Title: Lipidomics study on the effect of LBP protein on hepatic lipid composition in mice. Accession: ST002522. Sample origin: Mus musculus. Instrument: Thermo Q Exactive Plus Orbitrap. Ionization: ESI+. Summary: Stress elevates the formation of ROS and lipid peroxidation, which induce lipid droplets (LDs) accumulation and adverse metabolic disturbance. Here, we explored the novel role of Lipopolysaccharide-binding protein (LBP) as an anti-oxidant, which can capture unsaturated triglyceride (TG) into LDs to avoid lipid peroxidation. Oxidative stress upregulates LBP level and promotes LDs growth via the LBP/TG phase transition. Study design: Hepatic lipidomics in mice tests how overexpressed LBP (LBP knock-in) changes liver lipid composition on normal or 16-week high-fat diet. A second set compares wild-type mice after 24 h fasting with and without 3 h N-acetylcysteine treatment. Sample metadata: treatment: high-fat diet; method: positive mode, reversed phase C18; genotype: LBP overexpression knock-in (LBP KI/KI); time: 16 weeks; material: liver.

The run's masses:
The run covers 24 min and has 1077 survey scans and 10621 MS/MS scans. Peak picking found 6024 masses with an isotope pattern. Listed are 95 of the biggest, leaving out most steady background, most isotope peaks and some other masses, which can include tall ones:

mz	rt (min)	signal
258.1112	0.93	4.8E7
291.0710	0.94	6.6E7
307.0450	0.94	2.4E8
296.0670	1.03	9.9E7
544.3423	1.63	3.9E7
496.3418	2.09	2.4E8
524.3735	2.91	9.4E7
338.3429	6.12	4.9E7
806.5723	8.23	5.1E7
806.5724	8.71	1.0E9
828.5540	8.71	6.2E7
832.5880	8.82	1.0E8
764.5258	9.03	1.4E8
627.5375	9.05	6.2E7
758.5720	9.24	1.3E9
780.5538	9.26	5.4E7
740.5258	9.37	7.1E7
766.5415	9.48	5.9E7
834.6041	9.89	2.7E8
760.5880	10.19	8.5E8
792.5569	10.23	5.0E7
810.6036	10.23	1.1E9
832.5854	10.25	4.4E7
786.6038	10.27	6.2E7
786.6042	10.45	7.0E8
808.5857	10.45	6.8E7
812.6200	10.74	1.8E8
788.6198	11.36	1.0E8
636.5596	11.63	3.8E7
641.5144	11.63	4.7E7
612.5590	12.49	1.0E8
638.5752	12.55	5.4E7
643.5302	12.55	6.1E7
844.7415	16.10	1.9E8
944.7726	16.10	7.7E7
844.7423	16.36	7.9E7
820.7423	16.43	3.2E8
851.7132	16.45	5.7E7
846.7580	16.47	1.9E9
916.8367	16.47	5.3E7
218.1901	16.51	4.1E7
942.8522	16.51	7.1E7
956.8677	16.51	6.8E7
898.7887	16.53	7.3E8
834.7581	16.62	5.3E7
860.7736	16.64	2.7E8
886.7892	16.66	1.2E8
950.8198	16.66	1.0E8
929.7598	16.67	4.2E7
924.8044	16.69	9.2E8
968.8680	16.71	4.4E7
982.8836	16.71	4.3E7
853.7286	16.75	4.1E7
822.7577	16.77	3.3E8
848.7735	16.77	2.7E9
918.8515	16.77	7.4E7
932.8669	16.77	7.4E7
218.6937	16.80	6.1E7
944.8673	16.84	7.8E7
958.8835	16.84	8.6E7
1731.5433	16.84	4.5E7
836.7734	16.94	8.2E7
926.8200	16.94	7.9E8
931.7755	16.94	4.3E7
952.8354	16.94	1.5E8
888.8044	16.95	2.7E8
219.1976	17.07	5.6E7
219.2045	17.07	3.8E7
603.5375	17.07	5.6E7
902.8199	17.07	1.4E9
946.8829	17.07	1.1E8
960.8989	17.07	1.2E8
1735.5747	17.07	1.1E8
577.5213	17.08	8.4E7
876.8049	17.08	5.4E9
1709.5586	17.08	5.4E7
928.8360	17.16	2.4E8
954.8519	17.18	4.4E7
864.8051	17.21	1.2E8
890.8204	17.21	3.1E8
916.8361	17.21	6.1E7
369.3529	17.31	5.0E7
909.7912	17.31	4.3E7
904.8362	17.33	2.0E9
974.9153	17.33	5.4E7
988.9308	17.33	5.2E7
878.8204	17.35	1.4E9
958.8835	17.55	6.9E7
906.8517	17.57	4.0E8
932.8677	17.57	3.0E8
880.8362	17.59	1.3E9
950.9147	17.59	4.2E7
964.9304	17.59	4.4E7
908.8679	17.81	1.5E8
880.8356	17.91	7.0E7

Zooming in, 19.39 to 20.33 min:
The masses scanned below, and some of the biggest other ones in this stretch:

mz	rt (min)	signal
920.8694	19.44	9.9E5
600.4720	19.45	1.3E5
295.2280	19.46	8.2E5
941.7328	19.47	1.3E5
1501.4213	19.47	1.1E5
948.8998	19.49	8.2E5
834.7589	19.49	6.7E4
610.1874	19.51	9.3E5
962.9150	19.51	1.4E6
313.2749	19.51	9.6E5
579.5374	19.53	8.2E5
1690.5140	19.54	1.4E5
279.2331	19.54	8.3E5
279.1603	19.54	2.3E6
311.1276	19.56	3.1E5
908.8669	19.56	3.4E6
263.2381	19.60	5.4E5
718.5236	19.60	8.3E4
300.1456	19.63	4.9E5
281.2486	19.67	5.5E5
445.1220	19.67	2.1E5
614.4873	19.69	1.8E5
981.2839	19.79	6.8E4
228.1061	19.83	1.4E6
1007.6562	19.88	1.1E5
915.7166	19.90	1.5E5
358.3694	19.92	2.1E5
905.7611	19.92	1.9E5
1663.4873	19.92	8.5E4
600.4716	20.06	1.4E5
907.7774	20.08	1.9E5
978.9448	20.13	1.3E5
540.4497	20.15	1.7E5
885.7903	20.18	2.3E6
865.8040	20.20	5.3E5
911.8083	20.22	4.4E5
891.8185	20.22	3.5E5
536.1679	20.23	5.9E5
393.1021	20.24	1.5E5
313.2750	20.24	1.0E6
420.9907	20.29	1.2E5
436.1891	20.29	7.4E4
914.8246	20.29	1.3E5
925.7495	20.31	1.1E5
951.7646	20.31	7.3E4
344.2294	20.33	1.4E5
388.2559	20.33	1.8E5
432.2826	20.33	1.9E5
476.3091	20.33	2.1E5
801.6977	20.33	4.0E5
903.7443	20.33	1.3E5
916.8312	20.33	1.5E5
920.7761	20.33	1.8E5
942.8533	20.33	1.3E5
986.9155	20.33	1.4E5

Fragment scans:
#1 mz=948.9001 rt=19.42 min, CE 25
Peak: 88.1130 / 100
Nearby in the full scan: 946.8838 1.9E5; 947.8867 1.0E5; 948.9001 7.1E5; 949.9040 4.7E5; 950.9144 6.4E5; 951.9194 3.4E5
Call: Best ion formula, uncertain: C60H118NO6+.

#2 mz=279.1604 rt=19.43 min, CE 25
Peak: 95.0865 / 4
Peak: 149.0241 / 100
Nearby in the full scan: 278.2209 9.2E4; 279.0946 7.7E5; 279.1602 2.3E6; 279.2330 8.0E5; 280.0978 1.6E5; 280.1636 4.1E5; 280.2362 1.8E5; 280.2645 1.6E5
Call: C16H23O4+; most likely C16H22O4 as [M+H]+. No structure assigned.
Assigned peaks: 95.0865 C7H11+ | 149.0241 C8H5O3+

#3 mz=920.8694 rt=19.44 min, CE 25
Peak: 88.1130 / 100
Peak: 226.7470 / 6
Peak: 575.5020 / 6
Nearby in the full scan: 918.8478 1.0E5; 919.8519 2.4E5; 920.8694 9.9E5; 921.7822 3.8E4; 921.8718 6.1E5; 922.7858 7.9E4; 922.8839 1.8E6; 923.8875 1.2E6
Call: Best ion formula, uncertain: C58H114NO6+.

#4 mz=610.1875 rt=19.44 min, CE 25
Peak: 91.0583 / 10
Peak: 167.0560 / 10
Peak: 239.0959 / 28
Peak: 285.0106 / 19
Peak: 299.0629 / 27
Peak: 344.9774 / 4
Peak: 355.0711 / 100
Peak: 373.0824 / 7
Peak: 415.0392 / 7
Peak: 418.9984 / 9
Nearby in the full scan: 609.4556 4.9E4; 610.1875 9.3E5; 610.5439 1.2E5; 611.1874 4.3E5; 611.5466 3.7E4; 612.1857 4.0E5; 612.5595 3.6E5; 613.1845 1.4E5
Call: Reads as siloxane background ion.

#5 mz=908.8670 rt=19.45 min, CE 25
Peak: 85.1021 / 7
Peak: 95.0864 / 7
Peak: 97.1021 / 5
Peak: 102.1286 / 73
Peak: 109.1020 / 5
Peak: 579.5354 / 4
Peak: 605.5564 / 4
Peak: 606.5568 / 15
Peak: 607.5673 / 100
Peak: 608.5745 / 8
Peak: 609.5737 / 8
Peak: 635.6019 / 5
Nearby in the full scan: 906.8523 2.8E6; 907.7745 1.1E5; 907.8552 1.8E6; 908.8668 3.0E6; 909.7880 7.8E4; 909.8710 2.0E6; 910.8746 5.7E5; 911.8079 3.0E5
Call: Ion formula C57H114NO6+; adduct and structure open.

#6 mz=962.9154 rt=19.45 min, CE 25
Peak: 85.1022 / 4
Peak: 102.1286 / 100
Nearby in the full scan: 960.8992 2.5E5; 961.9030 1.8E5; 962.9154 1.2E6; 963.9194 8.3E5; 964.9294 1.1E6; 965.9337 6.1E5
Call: Best ion formula, uncertain: C61H120NO6+.
Assigned peaks: 85.1022 C6H13+

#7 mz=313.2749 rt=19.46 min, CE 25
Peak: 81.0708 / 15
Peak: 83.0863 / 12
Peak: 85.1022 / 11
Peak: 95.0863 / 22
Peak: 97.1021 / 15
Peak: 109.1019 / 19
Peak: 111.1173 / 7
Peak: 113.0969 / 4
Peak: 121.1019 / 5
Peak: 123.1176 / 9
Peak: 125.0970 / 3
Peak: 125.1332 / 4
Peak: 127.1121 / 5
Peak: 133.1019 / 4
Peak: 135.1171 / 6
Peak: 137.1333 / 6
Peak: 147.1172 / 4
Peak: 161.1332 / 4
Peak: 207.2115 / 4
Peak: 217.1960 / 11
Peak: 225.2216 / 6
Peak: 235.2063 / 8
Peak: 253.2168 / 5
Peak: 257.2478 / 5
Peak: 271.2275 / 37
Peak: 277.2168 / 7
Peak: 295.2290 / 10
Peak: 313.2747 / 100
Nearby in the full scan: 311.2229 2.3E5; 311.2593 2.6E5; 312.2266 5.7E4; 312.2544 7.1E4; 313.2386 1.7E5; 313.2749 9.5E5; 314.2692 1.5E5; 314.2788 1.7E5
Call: Ion formula C19H37O3+; adduct and structure open. Possibly formed in the source.
Assigned peaks: 81.0708 C6H9+ | 83.0863 C6H11+ | 85.1022 C6H13+ | 95.0863 C7H11+ | 97.1021 C7H13+ | 109.1019 C8H13+ | 111.1173 C8H15+ | 113.0969 C7H13O+ | 123.1176 C9H15+ | 125.0970 C8H13O+ | 125.1332 C9H17+ | 127.1121 C8H15O+ | 133.1019 C10H13+ | 135.1171 C10H15+ | 137.1333 C10H17+ | 147.1172 C11H15+ | 161.1332 C12H17+ | 207.2115 C15H27+ | 217.1960 C16H25+ | 313.2747 precursor

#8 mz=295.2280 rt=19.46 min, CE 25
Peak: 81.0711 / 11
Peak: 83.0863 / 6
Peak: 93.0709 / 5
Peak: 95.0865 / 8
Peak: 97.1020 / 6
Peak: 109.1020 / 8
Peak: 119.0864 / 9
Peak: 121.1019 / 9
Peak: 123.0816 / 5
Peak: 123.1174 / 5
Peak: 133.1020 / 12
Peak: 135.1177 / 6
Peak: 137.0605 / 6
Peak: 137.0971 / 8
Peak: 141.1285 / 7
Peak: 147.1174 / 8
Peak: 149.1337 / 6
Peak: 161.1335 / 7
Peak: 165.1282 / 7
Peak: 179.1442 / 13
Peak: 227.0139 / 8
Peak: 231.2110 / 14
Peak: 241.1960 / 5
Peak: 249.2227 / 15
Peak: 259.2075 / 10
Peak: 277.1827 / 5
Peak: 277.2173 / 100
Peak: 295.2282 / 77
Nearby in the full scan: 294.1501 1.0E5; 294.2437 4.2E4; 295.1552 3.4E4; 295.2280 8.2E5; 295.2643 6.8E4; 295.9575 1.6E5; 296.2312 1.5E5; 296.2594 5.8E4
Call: C18H31O3+; most likely C18H30O3 as [M+H]+. No structure assigned.

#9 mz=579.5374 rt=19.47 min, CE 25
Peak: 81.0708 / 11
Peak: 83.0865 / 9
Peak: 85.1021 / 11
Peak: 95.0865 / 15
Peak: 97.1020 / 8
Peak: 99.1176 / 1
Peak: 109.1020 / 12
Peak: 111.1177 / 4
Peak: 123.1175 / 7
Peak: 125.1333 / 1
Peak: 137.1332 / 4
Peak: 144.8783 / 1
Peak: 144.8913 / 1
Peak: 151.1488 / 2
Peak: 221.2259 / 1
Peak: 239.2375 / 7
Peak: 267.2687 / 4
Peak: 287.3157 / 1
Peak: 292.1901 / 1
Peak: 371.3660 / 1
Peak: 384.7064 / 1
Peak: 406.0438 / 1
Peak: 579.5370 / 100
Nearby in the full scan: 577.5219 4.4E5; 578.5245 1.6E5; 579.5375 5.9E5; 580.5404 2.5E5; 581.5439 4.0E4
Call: C37H71O4+; most likely C37H72O5 as [M+H-H2O]+. No structure assigned. Likely class: Glycerolipids.
Assigned peaks: 81.0708 C6H9+ | 83.0865 C6H11+ | 85.1021 C6H13+ | 95.0865 C7H11+ | 97.1020 C7H13+ | 99.1176 C7H15+ | 109.1020 C8H13+ | 111.1177 C8H15+ | 123.1175 C9H15+ | 125.1333 C9H17+ | 137.1332 C10H17+ | 151.1488 C11H19+ | 579.5370 precursor

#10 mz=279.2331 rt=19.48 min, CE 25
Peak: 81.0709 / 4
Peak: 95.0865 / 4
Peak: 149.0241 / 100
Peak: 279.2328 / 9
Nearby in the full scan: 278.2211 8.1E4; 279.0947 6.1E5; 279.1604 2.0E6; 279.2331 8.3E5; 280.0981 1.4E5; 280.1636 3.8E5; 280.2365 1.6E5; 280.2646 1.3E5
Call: Ion formula C18H31O2+; adduct and structure open. Some main peaks are unassigned, so the spectrum may be mixed. The spectrum may be mixed.

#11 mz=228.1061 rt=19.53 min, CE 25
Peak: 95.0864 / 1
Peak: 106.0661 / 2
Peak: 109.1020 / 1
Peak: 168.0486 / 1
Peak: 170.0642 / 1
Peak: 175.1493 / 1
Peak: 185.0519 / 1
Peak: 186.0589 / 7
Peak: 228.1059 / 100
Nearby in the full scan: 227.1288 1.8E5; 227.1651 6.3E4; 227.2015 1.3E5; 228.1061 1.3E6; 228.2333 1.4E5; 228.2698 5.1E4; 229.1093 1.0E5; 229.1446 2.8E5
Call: Mass differences fit C3H6 to 186.0589. By mass alone: 109.1020 C8H13+, 106.0661 C7H8N+, 95.0864 C7H11+.

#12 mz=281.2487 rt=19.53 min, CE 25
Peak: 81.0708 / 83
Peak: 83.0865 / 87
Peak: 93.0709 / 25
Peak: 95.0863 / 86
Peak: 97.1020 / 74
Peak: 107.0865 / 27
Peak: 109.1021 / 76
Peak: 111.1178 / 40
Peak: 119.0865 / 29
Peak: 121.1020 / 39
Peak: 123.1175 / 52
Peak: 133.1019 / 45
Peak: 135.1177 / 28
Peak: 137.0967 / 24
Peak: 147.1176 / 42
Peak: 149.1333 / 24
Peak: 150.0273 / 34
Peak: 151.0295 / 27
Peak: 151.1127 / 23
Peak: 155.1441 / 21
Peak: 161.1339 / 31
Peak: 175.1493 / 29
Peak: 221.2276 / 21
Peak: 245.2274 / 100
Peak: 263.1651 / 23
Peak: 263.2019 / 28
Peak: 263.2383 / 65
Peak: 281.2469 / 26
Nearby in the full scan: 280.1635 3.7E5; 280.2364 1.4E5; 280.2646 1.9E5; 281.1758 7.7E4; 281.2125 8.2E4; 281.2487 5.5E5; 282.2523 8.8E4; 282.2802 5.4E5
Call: Ion formula C18H33O2+; adduct and structure open.
Assigned peaks: 81.0708 C6H9+ | 83.0865 C6H11+ | 93.0709 C7H9+ | 95.0863 C7H11+ | 97.1020 C7H13+ | 107.0865 C8H11+ | 109.1021 C8H13+ | 111.1178 C8H15+ | 119.0865 C9H11+ | 123.1175 C9H15+ | 133.1019 C10H13+ | 135.1177 C10H15+ | 137.0967 C9H13O+ | 147.1176 C11H15+ | 149.1333 C11H17+ | 151.1127 C10H15O+ | 155.1441 C10H19O+ | 221.2276 C16H29+ (C2H4O2 lost) | 263.2383 C18H31O+ (H2O lost) | 281.2469 precursor

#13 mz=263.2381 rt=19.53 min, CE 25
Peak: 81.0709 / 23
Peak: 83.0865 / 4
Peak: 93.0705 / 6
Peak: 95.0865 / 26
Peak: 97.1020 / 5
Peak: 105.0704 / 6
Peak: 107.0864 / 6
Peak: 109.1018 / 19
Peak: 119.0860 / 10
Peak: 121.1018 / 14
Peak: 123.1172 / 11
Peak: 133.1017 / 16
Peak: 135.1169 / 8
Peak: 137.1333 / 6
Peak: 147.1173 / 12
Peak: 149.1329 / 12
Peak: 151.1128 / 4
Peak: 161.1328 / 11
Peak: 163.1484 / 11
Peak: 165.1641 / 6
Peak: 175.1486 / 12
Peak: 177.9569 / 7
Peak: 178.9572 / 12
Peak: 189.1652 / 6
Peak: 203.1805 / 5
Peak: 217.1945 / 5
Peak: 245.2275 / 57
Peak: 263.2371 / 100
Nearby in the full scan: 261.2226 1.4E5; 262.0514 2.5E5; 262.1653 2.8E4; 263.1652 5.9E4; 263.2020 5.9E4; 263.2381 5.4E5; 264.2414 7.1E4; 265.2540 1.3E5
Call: Formula candidates: C18H31O+, score 0.95. If C18H31O+: assigned product ions: 245.2275 C18H29+, 203.1805 C15H23+, 189.1652 C14H21+, 175.1486 C13H19+, 151.1128 C10H15O+, 149.1329 C11H17+, 147.1173 C11H15+, 137.1333 C10H17+, 133.1017 C10H13+, 123.1172 C9H15+, 119.0860 C9H11+, 109.1018 C8H13+, 107.0864 C8H11+, 105.0704 C8H9+, 97.1020 C7H13+, 95.0865 C7H11+, 93.0705 C7H9+, 83.0865 C6H11+, 81.0709 C6H9+. Mass differences fit H2O to 245.2275.

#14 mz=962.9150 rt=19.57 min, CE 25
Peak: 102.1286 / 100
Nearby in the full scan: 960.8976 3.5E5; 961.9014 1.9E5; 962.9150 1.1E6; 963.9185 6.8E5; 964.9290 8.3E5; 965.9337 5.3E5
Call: Best ion formula, uncertain: C61H120NO6+.

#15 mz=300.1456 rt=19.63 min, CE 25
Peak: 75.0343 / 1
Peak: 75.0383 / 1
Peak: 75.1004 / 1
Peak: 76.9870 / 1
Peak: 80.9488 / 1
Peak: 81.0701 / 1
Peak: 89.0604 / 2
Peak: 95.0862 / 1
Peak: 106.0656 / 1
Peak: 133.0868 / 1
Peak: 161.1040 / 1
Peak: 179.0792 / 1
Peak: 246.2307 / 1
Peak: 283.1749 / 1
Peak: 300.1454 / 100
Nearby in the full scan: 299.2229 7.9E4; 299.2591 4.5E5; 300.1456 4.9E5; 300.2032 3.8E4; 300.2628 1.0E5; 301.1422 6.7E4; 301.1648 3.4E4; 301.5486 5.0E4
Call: Best ion formula, uncertain: C14H22NO6+. The call may need more than this one scan.

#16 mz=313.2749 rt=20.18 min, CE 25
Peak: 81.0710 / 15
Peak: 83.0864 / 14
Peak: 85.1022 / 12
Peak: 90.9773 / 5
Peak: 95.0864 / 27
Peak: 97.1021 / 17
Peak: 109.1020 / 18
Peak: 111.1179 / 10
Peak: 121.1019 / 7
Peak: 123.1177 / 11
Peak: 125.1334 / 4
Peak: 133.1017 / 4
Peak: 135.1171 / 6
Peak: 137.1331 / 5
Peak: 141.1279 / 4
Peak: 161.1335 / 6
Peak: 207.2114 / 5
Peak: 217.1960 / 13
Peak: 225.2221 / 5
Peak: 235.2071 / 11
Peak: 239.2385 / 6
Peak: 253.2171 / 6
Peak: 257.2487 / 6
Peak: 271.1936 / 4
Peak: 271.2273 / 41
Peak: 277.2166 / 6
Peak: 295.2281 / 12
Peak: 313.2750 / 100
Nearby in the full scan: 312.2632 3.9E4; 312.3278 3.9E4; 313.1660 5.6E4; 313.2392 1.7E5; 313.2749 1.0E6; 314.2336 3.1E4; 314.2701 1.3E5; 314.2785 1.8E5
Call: Ion formula C19H37O3+; adduct and structure open.
Assigned peaks: 81.0710 C6H9+ | 83.0864 C6H11+ | 85.1022 C6H13+ | 95.0864 C7H11+ | 97.1021 C7H13+ | 109.1020 C8H13+ | 111.1179 C8H15+ | 123.1177 C9H15+ | 125.1334 C9H17+ | 133.1017 C10H13+ | 135.1171 C10H15+ | 137.1331 C10H17+ | 141.1279 C9H17O+ | 161.1335 C12H17+ | 217.1960 C16H25+ | 235.2071 C16H27O+ | 239.2385 C16H31O+ (C3H6O2 lost) | 257.2487 C16H33O2+ (C3H4O lost) | 313.2750 precursor

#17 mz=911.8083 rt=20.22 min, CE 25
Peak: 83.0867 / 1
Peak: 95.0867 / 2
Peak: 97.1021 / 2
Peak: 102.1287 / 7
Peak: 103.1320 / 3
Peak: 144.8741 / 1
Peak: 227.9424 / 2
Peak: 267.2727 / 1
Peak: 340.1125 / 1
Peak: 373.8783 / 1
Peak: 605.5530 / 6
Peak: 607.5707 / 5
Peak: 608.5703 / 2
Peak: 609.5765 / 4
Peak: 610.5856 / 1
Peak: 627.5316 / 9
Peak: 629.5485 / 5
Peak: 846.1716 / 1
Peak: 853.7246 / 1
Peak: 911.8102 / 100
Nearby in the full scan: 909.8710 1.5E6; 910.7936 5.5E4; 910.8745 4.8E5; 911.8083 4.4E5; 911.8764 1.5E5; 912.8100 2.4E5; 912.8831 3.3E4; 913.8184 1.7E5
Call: Best ion formula, uncertain: C57H108NaO6+. This scan alone may not settle the call.

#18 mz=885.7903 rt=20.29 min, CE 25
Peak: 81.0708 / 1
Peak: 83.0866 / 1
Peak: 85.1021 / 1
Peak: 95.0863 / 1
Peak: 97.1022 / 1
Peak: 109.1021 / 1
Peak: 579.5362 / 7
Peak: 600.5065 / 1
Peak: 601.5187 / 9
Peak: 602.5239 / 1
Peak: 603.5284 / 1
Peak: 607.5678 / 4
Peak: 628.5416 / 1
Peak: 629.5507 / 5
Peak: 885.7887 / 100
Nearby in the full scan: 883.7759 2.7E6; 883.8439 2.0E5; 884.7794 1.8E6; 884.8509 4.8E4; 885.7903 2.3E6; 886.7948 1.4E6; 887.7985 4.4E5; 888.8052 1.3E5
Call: By mass alone: 109.1021 C8H13+, 97.1022 C7H13+, 95.0863 C7H11+, 85.1021 C6H13+, 83.0866 C6H11+, 81.0708 C6H9+.

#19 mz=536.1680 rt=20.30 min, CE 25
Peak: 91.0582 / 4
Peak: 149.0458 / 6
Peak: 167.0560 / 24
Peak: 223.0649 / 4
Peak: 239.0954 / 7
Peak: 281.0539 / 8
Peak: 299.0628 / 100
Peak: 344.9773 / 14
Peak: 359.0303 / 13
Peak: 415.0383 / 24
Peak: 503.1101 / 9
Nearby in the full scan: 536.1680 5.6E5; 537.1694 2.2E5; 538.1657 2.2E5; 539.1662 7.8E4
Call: Reads as siloxane background ion.

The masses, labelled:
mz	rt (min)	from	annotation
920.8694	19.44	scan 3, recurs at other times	tentatively C58H114NO6+ (perhaps background, or a peak's tail)
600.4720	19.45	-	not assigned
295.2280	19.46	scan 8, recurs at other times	probably C18H30O3 [M+H]+ (perhaps background, or a peak's tail)
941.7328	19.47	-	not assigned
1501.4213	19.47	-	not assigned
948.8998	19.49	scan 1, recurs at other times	tentatively C60H118NO6+ (perhaps background, or a peak's tail)
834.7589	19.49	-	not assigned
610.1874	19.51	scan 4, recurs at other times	probably a siloxane background ion (perhaps background, or a peak's tail)
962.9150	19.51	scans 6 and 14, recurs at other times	tentatively C61H120NO6+ (perhaps background, or a peak's tail)
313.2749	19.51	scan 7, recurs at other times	C19H37O3+ (perhaps background, or a peak's tail)
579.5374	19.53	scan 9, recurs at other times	probably C37H72O5 [M+H-H2O]+ (perhaps background, or a peak's tail)
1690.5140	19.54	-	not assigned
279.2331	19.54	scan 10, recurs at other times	probably C18H31O2+ (the spectrum may be mixed) (perhaps background, or a peak's tail)
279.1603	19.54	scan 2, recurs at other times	probably C16H22O4 [M+H]+ (perhaps background, or a peak's tail)
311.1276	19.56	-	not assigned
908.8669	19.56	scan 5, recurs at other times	probably C57H114NO6+ (perhaps background, or a peak's tail)
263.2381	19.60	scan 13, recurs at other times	not assigned (perhaps background, or a peak's tail)
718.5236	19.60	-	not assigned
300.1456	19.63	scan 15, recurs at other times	tentatively C14H22NO6+ (perhaps background, or a peak's tail)
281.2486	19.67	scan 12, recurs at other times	C18H33O2+ (perhaps background, or a peak's tail)
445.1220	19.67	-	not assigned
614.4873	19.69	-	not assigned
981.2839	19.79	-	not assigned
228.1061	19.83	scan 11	not assigned
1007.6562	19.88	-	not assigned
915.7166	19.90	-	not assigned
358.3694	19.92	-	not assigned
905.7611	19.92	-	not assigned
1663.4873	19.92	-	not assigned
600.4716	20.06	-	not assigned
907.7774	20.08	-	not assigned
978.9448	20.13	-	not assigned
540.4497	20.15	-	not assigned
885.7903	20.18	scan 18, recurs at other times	not assigned (perhaps background, or a peak's tail)
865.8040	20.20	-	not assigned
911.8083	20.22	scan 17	tentatively C57H108NaO6+
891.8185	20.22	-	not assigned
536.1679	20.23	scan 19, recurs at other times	probably a siloxane background ion (perhaps background, or a peak's tail)
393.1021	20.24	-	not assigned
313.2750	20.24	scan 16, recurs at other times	C19H37O3+ (perhaps background, or a peak's tail)
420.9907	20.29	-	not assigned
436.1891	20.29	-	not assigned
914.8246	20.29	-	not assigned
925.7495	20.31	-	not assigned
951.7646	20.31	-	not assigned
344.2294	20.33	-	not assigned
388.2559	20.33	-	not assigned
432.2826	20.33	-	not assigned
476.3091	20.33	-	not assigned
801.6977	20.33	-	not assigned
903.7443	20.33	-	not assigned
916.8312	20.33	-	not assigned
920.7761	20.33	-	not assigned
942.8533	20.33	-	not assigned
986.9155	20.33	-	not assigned